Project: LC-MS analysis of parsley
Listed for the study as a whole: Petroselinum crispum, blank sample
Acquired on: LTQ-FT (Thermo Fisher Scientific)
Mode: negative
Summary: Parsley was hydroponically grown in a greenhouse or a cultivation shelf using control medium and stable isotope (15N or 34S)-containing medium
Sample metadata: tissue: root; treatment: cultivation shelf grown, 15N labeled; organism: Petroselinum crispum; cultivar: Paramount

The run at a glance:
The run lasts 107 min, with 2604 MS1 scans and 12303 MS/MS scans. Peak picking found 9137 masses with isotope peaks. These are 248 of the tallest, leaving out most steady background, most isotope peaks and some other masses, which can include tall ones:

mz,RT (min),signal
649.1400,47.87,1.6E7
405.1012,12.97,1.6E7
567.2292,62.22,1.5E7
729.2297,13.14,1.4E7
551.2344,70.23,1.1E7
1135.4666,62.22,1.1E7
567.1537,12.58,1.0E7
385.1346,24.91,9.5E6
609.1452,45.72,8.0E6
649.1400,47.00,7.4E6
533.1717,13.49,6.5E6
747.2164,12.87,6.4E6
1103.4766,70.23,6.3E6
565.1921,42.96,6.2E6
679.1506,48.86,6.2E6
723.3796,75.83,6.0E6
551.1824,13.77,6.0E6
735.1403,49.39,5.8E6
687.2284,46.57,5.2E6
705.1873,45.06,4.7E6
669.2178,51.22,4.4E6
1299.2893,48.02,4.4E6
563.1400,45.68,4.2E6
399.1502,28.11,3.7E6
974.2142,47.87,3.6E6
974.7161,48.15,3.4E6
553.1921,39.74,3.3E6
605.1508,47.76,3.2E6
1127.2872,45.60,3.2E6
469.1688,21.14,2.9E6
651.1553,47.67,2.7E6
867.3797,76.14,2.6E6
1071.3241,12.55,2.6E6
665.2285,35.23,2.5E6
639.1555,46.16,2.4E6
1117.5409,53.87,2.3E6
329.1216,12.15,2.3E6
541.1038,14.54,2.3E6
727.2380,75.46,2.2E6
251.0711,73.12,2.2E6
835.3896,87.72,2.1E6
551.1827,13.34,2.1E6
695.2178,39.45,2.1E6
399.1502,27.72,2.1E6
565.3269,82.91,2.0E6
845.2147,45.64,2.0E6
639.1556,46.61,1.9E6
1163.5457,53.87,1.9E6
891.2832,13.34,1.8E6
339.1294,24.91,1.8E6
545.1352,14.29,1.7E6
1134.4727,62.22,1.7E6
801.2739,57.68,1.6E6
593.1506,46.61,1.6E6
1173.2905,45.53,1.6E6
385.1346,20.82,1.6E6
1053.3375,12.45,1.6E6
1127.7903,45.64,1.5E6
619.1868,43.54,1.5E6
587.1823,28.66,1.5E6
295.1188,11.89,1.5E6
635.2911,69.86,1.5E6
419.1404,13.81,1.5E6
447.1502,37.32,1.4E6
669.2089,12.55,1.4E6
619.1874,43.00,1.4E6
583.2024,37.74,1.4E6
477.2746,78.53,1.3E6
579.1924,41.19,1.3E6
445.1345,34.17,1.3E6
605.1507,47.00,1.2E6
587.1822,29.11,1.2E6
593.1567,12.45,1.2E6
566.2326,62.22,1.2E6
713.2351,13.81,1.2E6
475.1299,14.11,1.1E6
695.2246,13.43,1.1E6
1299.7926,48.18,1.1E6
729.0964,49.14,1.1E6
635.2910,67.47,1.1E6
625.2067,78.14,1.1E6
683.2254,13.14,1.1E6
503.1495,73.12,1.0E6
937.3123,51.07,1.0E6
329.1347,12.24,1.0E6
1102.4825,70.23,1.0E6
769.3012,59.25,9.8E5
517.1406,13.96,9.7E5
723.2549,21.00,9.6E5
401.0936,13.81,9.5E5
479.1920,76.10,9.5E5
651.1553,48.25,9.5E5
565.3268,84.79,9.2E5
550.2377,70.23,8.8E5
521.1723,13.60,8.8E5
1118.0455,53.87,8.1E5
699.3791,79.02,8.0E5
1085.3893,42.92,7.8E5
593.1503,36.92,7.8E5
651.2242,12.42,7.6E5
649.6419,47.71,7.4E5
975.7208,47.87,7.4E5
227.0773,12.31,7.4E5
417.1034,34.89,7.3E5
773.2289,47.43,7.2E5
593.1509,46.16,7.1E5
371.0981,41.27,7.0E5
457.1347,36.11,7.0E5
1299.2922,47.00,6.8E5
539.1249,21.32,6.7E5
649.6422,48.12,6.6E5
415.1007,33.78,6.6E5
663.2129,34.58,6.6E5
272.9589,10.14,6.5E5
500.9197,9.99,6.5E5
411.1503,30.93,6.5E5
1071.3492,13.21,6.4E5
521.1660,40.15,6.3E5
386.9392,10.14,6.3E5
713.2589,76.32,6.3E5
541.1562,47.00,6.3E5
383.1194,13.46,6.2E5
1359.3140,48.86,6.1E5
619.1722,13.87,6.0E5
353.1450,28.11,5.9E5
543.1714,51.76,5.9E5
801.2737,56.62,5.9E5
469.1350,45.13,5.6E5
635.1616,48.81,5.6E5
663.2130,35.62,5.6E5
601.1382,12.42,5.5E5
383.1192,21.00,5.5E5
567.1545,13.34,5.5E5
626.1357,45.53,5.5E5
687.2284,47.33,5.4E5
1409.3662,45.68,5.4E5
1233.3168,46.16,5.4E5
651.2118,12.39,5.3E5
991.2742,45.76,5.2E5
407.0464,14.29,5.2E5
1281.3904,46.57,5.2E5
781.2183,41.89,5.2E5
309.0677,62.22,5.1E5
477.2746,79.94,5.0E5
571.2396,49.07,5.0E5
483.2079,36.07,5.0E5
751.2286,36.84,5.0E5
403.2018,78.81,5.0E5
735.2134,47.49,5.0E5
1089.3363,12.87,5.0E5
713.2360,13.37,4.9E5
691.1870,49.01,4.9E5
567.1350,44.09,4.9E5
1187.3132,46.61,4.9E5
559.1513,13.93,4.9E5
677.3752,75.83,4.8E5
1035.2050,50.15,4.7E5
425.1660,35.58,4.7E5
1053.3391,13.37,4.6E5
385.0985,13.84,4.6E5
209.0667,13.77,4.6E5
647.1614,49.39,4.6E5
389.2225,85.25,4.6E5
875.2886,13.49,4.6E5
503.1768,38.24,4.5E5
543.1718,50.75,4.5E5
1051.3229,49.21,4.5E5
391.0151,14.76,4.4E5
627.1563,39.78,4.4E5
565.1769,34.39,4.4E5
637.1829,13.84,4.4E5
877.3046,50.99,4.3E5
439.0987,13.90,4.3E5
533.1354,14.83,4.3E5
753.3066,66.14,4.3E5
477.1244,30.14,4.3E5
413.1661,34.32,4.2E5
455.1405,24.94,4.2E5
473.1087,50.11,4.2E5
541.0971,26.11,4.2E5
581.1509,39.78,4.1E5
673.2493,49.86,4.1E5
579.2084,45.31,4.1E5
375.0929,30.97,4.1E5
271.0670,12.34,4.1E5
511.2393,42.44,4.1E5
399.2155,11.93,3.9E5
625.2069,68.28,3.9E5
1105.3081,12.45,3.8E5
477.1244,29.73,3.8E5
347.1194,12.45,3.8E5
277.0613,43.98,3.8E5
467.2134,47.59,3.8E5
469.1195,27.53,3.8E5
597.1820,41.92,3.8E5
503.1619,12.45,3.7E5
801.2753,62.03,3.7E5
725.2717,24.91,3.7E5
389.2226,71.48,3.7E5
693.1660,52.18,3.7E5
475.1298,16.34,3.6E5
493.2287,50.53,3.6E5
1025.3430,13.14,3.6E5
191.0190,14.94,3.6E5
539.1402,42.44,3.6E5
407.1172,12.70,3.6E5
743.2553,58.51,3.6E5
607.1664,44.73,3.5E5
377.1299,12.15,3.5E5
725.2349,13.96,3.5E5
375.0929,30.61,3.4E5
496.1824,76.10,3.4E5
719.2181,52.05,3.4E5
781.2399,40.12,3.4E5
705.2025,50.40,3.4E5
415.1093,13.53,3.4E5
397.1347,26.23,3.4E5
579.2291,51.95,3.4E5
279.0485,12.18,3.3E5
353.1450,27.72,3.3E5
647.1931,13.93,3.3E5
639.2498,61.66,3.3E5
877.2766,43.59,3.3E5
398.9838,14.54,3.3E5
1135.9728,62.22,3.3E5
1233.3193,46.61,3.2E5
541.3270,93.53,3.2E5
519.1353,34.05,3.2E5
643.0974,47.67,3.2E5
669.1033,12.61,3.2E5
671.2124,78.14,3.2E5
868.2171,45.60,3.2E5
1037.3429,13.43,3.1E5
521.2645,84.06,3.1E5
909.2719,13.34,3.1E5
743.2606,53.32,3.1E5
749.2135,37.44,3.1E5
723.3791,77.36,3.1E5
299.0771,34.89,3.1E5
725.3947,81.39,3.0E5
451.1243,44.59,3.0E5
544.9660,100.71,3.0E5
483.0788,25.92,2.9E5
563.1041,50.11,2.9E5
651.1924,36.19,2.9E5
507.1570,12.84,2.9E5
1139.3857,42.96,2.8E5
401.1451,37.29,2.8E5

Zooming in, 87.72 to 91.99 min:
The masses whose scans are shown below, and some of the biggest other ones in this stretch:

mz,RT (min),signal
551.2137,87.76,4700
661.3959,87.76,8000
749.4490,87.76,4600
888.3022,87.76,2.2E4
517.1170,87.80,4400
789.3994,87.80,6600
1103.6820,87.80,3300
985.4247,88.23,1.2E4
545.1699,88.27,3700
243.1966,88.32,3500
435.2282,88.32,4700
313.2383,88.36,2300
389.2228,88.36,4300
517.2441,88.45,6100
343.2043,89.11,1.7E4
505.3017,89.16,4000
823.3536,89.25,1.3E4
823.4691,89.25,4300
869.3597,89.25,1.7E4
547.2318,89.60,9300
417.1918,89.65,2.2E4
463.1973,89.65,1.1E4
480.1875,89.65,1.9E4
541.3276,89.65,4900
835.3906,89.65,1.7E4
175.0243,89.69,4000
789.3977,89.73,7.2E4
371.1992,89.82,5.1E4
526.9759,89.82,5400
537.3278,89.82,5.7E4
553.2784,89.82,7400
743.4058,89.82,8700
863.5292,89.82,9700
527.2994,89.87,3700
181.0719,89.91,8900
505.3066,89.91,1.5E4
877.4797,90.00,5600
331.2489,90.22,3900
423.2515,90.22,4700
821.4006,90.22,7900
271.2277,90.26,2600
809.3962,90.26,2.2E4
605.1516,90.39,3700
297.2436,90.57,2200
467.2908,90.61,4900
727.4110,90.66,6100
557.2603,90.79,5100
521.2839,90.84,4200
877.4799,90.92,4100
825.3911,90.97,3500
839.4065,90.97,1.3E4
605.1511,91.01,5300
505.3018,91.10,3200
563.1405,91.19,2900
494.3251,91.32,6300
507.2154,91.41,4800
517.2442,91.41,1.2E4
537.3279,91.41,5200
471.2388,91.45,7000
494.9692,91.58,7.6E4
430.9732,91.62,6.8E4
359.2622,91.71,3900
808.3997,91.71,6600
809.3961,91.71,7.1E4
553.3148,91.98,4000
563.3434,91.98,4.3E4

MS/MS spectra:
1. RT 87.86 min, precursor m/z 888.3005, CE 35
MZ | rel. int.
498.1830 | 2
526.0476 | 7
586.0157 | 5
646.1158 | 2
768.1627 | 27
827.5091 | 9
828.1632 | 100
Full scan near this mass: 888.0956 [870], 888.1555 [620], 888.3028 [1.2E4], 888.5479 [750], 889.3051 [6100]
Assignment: Ion formula probably C47H51ClNO14-. Much of the strong signal is not assigned to this ion.

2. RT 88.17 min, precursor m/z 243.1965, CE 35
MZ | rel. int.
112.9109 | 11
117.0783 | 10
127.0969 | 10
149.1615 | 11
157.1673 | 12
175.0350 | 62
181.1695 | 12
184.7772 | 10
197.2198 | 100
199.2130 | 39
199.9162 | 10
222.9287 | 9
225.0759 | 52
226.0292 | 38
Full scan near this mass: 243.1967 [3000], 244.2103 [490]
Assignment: Ion formula probably C14H27O3-. Much of the strong signal is not assigned to this ion.

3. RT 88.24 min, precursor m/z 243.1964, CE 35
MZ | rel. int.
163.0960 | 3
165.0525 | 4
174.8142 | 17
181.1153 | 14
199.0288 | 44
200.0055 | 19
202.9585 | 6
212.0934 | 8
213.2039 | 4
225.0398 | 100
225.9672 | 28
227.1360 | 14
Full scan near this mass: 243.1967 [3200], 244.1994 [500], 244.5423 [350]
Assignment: Ion formula probably C14H27O3-. Much of the strong signal is not assigned to this ion.

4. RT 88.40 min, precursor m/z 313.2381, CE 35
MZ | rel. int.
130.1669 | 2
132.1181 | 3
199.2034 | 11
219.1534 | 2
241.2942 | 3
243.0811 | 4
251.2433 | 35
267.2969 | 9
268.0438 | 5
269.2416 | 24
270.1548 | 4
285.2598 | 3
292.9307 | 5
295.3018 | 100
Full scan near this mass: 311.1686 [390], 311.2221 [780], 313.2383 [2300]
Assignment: Ion formula probably C18H33O4-. Much of the strong signal is not assigned to this ion.

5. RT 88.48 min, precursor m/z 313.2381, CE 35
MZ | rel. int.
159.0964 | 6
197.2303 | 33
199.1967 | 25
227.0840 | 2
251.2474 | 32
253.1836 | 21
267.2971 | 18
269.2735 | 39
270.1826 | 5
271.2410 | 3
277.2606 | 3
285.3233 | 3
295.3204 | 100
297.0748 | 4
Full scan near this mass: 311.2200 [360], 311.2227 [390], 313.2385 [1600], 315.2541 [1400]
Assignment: Ion formula probably C18H33O4-. Much of the strong signal is not assigned to this ion.

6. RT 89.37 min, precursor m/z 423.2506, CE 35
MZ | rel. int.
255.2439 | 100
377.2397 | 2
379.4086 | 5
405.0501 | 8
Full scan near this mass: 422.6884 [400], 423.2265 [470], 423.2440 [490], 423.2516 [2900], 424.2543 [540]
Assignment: Tentative formulas, best first: C22H35N2O6- 0.26.

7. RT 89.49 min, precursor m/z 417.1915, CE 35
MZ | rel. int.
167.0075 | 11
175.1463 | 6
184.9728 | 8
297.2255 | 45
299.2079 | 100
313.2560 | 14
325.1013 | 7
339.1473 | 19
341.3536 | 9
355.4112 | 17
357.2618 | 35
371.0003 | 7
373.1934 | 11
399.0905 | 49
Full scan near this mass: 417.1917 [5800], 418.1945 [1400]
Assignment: Ion formula probably C23H29O7-. Much of the strong signal is not assigned to this ion.

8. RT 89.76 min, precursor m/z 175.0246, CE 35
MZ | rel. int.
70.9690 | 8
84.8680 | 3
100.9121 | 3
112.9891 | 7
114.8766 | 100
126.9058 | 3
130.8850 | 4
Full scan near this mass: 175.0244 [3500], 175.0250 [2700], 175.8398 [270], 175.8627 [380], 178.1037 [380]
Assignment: Ion formula probably C6H7O6-. Much of the strong signal is not assigned to this ion.

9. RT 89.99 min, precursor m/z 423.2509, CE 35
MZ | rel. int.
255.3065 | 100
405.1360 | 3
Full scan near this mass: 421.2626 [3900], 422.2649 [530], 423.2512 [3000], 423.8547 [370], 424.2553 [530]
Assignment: A weak lead: LPA 17:0, C20H41O7P, [M-H]-. Estimated probability 0.51.
Peak formulas, by exact mass: 255.3065 C18H39- loss of C2HO7P

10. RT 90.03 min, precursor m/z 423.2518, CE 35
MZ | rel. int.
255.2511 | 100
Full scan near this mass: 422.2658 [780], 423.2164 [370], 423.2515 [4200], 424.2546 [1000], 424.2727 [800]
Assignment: Ion formula probably C20H40O7P-. This ion alone may not settle the call. Much of the strong signal is not assigned to this ion.

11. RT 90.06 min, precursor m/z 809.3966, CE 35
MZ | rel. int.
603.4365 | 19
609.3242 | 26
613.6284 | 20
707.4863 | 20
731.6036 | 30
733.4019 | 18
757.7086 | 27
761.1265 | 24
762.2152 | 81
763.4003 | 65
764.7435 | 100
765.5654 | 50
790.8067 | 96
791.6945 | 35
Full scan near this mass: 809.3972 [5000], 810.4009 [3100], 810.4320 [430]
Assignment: Ion formula probably C41H61O16-. Much of the strong signal is not assigned to this ion.

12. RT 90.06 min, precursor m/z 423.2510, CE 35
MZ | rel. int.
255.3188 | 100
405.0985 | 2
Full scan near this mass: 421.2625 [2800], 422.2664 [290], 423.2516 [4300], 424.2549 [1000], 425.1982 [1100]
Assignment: Ion formula probably C20H40O7P-. This ion alone may not settle the call. Much of the strong signal is not assigned to this ion.

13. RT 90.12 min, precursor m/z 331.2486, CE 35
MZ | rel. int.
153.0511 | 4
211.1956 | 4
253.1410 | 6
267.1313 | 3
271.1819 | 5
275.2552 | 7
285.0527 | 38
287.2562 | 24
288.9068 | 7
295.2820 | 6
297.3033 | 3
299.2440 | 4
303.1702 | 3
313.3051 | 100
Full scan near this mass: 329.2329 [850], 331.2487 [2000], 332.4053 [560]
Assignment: Ion formula probably C18H35O5-. This ion alone may not settle the call. Much of the strong signal is not assigned to this ion.

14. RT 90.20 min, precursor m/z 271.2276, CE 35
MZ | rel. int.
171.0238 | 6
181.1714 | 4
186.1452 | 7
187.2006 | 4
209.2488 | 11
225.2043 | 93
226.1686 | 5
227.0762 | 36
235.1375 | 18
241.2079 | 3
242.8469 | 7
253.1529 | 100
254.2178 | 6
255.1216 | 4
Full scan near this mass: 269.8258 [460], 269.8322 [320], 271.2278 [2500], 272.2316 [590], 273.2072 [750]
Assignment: Ion formula probably C16H31O3-. Much of the strong signal is not assigned to this ion.

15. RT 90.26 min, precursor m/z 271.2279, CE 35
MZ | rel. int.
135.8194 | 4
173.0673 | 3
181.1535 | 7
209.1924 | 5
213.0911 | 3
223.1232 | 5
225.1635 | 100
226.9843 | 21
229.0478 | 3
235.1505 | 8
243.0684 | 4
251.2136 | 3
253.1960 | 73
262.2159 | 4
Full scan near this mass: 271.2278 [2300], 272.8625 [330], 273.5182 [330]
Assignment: Ion formula probably C16H31O3-. Much of the strong signal is not assigned to this ion.

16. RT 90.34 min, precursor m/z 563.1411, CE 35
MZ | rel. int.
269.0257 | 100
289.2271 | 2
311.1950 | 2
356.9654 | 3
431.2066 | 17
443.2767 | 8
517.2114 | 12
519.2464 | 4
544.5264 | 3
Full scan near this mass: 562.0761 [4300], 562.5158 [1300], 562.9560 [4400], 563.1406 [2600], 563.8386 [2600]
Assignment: The ion is C26H27O14-. A better scan would help confirm this. Estimated probability 0.97. The spectrum may be mixed.

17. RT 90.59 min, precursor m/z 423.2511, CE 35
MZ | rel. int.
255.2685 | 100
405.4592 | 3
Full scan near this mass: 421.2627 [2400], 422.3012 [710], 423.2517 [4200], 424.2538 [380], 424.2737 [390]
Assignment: Ion formula probably C20H40O7P-. This ion alone may not settle the call. Estimated probability 0.64.
Peak formulas, by exact mass: 255.2685 C17H35O- loss of C3H5O6P

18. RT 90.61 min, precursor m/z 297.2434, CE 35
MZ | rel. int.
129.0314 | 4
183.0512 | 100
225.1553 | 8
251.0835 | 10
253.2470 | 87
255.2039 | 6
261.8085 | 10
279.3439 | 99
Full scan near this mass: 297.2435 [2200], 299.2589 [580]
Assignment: Ion formula probably C18H33O3-. Much of the strong signal is not assigned to this ion.

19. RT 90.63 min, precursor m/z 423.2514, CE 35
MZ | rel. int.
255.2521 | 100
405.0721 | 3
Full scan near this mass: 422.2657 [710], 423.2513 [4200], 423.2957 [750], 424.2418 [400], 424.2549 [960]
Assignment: Ion formula probably C20H40O7P-. This ion alone may not settle the call.

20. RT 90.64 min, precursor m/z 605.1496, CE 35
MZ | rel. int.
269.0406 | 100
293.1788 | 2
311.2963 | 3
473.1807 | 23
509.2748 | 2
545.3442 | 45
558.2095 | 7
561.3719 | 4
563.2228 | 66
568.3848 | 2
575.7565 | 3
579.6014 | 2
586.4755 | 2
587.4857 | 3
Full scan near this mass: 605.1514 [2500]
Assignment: Ion formula probably C28H29O15-. A better scan would help confirm this. Estimated probability 0.83.
Peak formulas, by exact mass: 473.1807 C25H29O9- loss of C3O6

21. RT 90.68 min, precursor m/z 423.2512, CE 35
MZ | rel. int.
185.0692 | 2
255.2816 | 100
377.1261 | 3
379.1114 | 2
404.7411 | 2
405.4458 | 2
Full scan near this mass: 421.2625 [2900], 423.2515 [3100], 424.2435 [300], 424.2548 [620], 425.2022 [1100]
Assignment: Ion formula probably C20H40O7P-. This ion alone may not settle the call.

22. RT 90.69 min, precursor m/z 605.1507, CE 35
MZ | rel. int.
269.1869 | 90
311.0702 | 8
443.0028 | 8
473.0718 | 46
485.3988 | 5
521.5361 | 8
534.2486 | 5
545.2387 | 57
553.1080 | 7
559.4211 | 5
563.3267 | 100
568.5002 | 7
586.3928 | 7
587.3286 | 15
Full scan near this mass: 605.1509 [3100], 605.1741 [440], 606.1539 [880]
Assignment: Ion formula probably C28H29O15-. Much of the strong signal is not assigned to this ion.

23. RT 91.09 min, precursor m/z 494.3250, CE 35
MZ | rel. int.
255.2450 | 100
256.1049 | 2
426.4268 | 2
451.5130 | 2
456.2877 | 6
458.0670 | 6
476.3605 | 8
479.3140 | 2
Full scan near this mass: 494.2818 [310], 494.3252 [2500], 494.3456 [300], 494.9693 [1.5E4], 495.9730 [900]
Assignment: Ion formula probably C24H49NO7P-. A better scan would help confirm this. Much of the strong signal is not assigned to this ion. The spectrum may be mixed.

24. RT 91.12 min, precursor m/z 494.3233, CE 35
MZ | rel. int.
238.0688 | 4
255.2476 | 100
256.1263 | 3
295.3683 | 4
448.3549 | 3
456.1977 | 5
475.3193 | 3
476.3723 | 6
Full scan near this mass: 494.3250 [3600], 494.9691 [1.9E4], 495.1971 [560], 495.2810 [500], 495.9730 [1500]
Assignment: Ion formula probably C24H49NO7P-. A better scan would help confirm this. Much of the strong signal is not assigned to this ion. The spectrum may be mixed.

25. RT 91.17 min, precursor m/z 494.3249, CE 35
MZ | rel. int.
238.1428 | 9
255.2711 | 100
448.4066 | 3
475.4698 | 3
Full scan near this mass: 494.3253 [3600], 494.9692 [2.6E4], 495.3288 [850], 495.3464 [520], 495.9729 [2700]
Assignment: Ion formula probably C24H49NO7P-. The spectrum may be mixed.

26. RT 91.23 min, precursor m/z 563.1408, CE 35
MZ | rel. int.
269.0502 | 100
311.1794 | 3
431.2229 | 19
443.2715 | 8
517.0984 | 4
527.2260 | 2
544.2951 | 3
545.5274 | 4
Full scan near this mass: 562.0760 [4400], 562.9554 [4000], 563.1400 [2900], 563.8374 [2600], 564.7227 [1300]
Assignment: Ion C26H27O14-, likely [M-H]- of C26H28O14; structure open. Estimated probability 0.78. The spectrum may be mixed.
Peak formulas, by exact mass: 517.0984 C24H21O13- loss of C2H6O | 269.0502 C8H13O10-

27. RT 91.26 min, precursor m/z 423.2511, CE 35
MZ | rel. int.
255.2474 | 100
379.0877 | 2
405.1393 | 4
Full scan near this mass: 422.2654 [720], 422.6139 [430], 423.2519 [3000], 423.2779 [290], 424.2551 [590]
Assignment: Ion formula probably C20H40O7P-. This ion alone may not settle the call.

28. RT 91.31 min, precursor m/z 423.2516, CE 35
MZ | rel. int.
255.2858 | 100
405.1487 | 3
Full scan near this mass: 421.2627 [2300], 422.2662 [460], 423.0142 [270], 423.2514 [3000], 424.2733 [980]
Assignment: Ion formula probably C20H40O7P-. This ion alone may not settle the call. Much of the strong signal is not assigned to this ion.

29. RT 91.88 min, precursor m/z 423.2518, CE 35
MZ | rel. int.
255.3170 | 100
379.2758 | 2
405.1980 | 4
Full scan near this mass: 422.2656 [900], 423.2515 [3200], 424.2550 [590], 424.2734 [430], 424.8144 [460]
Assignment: Ion formula probably C20H40O7P-. This ion alone may not settle the call. Much of the strong signal is not assigned to this ion.

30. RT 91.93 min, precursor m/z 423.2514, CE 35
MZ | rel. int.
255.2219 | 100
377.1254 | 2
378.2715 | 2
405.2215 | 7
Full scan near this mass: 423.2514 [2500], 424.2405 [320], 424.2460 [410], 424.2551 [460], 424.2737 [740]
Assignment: Ion formula probably C20H40O7P-. Much of the strong signal is not assigned to this ion.

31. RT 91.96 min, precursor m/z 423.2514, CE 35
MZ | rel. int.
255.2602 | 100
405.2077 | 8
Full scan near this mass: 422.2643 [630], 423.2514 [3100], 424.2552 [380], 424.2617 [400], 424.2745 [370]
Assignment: Ion formula probably C20H40O7P-. This ion alone may not settle the call. Much of the strong signal is not assigned to this ion.

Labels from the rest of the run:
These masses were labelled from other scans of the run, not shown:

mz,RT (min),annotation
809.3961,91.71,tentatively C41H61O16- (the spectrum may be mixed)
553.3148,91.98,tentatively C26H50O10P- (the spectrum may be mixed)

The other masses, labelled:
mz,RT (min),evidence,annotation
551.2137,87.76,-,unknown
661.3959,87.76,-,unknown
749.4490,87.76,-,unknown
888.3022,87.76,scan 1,tentatively C47H51ClNO14- (the spectrum may be mixed)
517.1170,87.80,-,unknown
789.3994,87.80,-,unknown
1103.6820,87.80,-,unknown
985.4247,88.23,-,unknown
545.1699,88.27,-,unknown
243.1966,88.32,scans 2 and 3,tentatively C14H27O3- (the spectrum may be mixed)
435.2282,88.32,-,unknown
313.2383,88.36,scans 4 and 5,tentatively C18H33O4- (the spectrum may be mixed)
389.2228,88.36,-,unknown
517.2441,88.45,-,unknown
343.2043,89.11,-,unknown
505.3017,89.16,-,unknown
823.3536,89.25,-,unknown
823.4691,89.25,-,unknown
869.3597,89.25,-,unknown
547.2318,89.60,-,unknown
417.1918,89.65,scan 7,"tentatively C23H29O7- (the spectrum may be mixed), which with 463.1973, 480.1875 and 835.3906 fits [M-H]- of C23H30O7"
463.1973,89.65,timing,probably [M+HCOO]- of the molecule that gives 417.1918 (tentatively C23H30O7)
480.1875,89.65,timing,probably [M+NO3]- of the molecule that gives 417.1918 (tentatively C23H30O7)
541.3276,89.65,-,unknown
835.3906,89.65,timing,probably [2M-H]- of the molecule that gives 417.1918 (tentatively C23H30O7)
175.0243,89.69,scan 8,tentatively C6H7O6- (the spectrum may be mixed)
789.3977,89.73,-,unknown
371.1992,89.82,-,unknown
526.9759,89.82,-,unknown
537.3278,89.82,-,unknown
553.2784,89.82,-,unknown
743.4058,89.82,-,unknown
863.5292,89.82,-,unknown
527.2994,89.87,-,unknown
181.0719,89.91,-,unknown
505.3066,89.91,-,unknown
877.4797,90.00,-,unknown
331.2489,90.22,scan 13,tentatively C18H35O5- (the spectrum may be mixed)
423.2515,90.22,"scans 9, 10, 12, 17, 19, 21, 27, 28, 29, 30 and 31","tentatively LPA 17:0, C20H41O7P [M-H]-, often an added standard"
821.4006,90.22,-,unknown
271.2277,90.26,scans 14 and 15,tentatively C16H31O3- (the spectrum may be mixed)
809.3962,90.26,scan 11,tentatively C41H61O16- (the spectrum may be mixed)
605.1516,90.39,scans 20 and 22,tentatively C28H29O15-
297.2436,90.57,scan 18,tentatively C18H33O3- (the spectrum may be mixed)
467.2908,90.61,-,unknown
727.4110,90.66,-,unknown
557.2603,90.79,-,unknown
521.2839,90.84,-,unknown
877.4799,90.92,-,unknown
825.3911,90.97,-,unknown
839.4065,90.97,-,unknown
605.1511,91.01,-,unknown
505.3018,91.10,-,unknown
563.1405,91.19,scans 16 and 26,probably C26H28O14 [M-H]- (the spectrum may be mixed)
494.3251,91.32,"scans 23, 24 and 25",tentatively C24H49NO7P- (the spectrum may be mixed)
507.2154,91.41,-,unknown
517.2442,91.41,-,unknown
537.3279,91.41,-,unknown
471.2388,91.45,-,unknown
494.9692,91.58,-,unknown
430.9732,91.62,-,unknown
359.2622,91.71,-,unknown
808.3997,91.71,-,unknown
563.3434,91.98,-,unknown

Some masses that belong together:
- At 89.65 min, 4 masses probably come from one molecule, C23H30O7: 417.1918 [M-H]-, 463.1973 [M+HCOO]-, 480.1875 [M+NO3]- and 835.3906 [2M-H]-.